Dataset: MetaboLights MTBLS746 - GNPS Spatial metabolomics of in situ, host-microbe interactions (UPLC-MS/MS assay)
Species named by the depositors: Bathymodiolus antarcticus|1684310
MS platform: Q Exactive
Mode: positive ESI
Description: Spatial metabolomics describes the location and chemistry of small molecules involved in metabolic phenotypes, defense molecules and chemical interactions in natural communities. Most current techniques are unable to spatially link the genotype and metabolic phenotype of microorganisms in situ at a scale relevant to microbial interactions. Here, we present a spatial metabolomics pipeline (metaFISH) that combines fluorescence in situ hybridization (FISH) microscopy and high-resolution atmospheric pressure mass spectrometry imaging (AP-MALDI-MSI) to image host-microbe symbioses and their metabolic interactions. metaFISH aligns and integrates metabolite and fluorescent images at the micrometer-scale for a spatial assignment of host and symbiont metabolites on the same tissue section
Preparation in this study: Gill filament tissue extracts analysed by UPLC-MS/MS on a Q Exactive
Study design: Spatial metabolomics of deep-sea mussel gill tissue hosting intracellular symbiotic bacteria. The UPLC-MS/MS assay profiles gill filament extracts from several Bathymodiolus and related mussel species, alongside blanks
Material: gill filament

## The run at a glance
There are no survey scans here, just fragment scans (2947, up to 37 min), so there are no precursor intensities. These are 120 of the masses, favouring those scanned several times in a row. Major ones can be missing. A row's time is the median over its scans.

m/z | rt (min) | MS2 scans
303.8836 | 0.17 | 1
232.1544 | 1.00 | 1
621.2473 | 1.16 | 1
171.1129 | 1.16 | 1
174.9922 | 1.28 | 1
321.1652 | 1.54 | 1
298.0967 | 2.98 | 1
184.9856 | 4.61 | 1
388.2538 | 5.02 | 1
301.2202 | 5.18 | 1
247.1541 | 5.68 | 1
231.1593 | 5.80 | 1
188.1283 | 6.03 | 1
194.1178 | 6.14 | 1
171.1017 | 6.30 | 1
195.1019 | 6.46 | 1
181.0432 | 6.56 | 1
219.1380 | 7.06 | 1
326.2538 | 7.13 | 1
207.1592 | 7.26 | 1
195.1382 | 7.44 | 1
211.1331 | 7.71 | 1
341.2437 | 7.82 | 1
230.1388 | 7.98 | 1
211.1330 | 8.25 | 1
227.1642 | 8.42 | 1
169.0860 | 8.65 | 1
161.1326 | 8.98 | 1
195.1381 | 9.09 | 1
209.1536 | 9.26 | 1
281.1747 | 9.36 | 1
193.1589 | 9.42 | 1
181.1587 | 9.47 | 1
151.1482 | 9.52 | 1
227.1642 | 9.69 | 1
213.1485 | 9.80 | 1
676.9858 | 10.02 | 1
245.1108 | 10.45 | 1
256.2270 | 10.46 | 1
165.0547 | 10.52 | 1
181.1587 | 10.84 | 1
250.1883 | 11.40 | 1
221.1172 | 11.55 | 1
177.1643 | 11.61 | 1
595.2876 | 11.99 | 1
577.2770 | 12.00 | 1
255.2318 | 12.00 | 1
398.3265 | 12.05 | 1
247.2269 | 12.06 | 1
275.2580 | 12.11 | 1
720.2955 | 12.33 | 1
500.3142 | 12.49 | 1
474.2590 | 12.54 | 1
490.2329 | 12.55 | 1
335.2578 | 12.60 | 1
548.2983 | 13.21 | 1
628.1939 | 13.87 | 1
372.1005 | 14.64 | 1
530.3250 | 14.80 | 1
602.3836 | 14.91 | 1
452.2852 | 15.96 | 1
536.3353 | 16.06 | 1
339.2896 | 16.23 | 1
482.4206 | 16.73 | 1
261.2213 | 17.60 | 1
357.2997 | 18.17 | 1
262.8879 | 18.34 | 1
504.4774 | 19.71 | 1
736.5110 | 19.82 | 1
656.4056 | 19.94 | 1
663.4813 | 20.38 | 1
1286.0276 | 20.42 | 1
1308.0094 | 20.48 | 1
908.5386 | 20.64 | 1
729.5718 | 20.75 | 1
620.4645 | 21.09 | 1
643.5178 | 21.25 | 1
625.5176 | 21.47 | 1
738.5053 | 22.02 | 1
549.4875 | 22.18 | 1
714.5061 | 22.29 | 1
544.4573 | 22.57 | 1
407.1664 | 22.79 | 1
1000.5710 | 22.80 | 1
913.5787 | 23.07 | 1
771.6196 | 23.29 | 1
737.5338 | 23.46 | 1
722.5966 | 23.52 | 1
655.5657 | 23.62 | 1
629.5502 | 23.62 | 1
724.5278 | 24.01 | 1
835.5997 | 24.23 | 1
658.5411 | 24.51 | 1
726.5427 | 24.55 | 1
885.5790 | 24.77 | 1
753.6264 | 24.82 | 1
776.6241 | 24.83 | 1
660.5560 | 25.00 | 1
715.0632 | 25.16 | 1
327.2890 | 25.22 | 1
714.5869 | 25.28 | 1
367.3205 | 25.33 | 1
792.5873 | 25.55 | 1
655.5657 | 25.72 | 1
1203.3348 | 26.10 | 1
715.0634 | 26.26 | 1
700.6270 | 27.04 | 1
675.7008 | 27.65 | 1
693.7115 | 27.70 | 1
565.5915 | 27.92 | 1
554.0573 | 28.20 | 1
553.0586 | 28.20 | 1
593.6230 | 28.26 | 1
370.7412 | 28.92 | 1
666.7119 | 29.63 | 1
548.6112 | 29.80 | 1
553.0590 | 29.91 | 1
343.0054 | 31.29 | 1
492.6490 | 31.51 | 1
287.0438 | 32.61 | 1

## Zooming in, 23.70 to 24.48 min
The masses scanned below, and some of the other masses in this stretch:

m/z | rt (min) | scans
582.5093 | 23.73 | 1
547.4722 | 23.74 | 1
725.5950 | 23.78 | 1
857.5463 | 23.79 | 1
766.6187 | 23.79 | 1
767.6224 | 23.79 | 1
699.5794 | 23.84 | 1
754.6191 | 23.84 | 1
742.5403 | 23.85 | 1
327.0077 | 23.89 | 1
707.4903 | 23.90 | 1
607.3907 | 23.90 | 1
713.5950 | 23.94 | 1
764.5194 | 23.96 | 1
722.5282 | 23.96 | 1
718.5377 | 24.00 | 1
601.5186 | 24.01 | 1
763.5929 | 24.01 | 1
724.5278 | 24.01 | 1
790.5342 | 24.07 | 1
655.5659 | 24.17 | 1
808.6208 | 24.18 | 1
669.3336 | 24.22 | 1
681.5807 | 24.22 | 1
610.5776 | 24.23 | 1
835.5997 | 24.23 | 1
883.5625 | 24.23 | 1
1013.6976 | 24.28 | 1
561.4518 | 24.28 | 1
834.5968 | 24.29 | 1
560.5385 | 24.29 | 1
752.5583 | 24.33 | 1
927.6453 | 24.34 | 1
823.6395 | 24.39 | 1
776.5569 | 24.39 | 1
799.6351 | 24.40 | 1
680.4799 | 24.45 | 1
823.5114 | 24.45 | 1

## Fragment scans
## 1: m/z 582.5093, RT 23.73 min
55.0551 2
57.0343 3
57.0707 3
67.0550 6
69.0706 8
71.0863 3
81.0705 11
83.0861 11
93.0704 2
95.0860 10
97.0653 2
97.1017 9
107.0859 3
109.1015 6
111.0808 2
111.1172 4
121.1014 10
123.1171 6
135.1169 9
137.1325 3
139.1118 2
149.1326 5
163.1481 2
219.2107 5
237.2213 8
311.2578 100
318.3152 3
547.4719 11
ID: Peaks explained: 547.4719 C35H63O4+, 311.2578 C19H35O3+, 83.0861 C6H11+, 81.0705 C6H9+. DG 16:1_16:1, C35H64O5, [M+NH4]+; diacylglycerol by its class-specific fragments.

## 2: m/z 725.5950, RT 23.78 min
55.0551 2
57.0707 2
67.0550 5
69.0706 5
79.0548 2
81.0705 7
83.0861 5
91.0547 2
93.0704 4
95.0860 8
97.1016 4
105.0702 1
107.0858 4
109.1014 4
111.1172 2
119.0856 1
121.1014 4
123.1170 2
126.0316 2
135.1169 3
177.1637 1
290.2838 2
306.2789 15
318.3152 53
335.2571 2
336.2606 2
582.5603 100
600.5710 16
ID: Low-mass fragments fit 95.0860 C7H11+, 81.0705 C6H9+, 67.0550 C5H7+. No confident formula. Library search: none.

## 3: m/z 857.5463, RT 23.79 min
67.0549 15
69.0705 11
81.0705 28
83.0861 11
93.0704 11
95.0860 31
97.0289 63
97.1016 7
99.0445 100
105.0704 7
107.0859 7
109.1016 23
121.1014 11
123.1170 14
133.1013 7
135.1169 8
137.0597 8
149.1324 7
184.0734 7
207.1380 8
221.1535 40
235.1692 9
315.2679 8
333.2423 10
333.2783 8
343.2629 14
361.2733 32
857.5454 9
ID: Low-mass fragments fit 109.1016 C8H13+, 99.0445 C5H7O2+, 97.0289 C5H5O2+, 95.0860 C7H11+, 81.0705 C6H9+. No confident formula. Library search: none.

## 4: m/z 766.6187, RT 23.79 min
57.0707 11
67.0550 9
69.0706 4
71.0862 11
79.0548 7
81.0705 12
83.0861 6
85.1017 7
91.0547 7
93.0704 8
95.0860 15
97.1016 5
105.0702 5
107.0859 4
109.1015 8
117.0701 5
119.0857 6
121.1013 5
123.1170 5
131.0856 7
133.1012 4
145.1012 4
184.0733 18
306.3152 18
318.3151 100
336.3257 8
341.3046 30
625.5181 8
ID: Best ion formula, uncertain: C45H84NO8+.

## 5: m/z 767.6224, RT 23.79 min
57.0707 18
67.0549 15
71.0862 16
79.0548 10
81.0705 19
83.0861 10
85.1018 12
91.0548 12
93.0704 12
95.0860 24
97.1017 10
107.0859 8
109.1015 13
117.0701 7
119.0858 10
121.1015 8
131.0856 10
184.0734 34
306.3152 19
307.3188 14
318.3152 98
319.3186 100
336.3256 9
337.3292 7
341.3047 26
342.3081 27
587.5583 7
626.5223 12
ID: Low-mass fragments fit 95.0860 C7H11+, 81.0705 C6H9+, 71.0862 C5H11+, 67.0549 C5H7+, 57.0707 C4H9+. No confident formula. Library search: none.

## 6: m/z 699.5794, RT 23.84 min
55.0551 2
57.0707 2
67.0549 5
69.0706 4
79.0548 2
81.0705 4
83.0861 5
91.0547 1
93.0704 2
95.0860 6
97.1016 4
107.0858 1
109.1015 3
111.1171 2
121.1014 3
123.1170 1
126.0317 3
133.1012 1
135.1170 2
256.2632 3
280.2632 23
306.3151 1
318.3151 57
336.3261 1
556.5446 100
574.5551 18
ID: Low-mass fragments fit 95.0860 C7H11+, 83.0861 C6H11+. No confident formula. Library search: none.

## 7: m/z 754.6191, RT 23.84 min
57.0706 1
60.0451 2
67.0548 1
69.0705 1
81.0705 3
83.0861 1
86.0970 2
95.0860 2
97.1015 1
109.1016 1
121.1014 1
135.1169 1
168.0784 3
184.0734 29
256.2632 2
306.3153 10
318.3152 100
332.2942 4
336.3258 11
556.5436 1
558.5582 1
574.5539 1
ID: Composition C44H84NO8+; not identified further.

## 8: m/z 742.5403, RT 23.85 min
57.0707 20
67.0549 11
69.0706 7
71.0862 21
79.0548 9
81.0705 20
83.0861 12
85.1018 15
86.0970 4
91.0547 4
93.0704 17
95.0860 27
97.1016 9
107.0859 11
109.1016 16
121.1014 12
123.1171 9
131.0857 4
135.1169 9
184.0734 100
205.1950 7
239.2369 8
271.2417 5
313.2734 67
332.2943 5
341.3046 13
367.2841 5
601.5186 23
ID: Composition C41H77NO8P+; not identified further. Confidence 1.00. Likely class: Glycerophospholipids.

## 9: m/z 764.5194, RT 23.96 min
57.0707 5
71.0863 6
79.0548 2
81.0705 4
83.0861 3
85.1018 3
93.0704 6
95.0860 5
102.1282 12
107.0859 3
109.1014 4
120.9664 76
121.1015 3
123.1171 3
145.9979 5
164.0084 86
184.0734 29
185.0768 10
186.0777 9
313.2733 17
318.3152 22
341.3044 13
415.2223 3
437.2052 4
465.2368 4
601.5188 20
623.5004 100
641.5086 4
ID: Neutral losses: C2H8NO4P to 623.5004. Composition C41H76NNaO8P+; not identified further.

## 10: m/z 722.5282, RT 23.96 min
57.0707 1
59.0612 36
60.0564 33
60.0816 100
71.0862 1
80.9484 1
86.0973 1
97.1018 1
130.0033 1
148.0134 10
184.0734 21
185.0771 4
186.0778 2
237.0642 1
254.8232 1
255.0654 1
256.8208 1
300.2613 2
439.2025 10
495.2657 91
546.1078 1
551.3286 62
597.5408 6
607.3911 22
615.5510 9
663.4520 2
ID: Low-mass fragments fit 60.0816 C3H10N+, 59.0612 C2H7N2+. No confident formula. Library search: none.

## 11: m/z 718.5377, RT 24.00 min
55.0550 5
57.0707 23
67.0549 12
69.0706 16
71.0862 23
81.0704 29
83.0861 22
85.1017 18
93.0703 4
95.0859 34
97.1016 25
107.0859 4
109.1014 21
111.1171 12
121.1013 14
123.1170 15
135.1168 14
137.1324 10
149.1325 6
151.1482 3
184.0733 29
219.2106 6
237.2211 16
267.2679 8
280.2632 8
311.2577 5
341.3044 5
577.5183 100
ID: Composition C39H77NO8P+; not identified further. Confidence 1.00. Likely class: Glycerophospholipids.

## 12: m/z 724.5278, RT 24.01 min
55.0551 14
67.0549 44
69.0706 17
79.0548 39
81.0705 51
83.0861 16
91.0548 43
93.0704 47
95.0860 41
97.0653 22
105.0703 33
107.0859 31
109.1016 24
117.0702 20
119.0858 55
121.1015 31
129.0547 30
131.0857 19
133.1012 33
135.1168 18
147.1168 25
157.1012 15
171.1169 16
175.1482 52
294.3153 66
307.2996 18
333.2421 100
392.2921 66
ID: Composition C41H75NO7P+; not identified further. Confidence 1.00. Likely class: Glycerophospholipids.

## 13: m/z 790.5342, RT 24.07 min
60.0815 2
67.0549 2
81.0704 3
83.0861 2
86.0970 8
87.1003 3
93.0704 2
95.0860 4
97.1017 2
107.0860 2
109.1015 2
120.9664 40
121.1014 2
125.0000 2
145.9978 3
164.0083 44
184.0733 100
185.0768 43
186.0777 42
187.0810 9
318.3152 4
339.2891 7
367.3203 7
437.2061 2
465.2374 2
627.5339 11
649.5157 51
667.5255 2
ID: The ion is best explained as C45H77NO8P+.

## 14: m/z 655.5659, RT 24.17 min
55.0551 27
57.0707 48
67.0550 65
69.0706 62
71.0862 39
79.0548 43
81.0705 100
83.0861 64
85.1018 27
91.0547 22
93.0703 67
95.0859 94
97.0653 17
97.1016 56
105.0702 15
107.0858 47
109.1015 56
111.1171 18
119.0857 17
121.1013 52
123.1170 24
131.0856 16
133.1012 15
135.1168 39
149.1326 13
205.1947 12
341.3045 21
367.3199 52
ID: Best ion formula, uncertain: C43H75O4+.

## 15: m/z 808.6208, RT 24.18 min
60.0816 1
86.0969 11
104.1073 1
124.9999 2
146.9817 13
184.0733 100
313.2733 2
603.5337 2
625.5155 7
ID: Assigned product ions: 184.0733 C5H15NO4P+, 86.0969 C5H12N+. Best ion formula, uncertain: C47H87NO7P+.

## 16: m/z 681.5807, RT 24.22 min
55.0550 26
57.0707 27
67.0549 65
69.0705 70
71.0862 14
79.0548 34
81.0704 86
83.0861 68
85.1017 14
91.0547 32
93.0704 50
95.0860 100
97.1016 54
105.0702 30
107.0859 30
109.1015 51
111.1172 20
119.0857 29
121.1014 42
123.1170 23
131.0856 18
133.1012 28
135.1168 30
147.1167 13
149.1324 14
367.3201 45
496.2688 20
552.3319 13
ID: Assigned ions: 95.0860 C7H11+, 81.0704 C6H9+, 69.0705 C5H9+. Likely formula C45H78O5 ([M+H-H2O]+, ion C45H77O4+). Confidence 0.87. Likely class: Glycerolipids.

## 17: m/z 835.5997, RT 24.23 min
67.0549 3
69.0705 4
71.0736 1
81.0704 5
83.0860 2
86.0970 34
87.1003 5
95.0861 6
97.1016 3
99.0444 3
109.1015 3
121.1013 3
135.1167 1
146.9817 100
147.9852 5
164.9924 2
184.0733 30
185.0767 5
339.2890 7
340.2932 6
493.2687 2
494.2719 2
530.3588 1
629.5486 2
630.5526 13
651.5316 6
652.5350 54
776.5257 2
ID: Tentatively the lipid PC 38:3 (C46H86NO8P, [M+Na]+). What was isolated is the M+1 isotope of that ion. Confidence 0.69.

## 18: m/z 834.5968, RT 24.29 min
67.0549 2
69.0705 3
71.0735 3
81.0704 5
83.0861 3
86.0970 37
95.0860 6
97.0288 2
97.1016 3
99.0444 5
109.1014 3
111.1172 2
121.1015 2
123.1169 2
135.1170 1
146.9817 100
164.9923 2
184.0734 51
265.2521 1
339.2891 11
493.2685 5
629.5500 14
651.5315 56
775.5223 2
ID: Likely formula C46H86NO8P ([M+Na]+, ion C46H86NNaO8P+). Confidence 0.81. Likely class: Glycerophospholipids.

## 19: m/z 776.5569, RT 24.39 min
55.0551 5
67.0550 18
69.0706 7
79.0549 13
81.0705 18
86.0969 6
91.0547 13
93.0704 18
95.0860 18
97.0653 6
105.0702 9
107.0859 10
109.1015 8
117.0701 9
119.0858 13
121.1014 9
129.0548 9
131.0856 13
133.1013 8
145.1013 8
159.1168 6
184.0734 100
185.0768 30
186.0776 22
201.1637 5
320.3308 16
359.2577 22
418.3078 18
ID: Composition C45H79NO7P+; not identified further. Confidence 0.98. Likely class: Glycerophospholipids.

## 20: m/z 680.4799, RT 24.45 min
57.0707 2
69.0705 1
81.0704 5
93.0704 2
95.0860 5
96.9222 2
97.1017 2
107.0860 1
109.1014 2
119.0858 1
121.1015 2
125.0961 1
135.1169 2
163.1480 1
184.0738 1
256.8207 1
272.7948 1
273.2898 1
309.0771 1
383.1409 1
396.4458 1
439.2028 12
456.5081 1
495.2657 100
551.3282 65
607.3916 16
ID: Composition C42H67NO4P+; not identified further. This ion alone may not settle the call. Confidence 0.93.

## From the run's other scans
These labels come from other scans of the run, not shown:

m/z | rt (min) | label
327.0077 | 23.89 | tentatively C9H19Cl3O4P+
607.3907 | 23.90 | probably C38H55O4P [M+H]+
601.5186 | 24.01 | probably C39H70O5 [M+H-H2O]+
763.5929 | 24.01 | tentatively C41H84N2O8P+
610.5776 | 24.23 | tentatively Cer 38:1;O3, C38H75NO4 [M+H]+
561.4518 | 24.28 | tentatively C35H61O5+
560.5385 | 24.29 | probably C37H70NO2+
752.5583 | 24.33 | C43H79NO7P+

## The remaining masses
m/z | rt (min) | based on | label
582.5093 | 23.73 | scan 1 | DG 16:1_16:1, C35H64O5 [M+NH4]+
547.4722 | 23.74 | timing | probably [M+H-H2O]+ of the molecule that gives 582.5093 (DG 16:1_16:1)
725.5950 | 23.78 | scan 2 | unlabelled
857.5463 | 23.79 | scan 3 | unlabelled
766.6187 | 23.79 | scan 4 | tentatively C45H84NO8+
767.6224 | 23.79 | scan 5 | unlabelled
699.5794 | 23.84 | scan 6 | unlabelled
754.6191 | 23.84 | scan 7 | probably C44H84NO8+
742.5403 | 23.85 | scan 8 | C41H77NO8P+
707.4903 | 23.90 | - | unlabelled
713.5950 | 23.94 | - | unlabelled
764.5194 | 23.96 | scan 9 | probably C41H76NNaO8P+
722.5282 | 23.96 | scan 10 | unlabelled
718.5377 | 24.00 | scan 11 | C39H77NO8P+
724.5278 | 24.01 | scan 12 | C41H75NO7P+
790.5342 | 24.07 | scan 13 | C45H77NO8P+
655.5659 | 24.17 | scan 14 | tentatively C43H75O4+
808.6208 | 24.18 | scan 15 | tentatively C47H87NO7P+
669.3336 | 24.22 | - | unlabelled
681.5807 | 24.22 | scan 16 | probably C45H78O5 [M+H-H2O]+
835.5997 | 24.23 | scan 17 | perhaps an isotope peak of C46H86NNaO8P+
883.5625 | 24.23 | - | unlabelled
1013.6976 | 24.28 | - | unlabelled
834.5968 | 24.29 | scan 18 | probably C46H86NO8P [M+Na]+
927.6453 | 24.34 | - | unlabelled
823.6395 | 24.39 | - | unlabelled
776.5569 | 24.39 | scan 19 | C45H79NO7P+
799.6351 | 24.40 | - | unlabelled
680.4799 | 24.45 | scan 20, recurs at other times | probably C42H67NO4P+ (perhaps background, or a peak's tail)
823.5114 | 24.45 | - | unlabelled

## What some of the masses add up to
- At 23.73 min, 2 masses probably come from one molecule, DG 16:1_16:1 (C35H64O5): 582.5093 [M+NH4]+ and 547.4722 [M+H-H2O]+.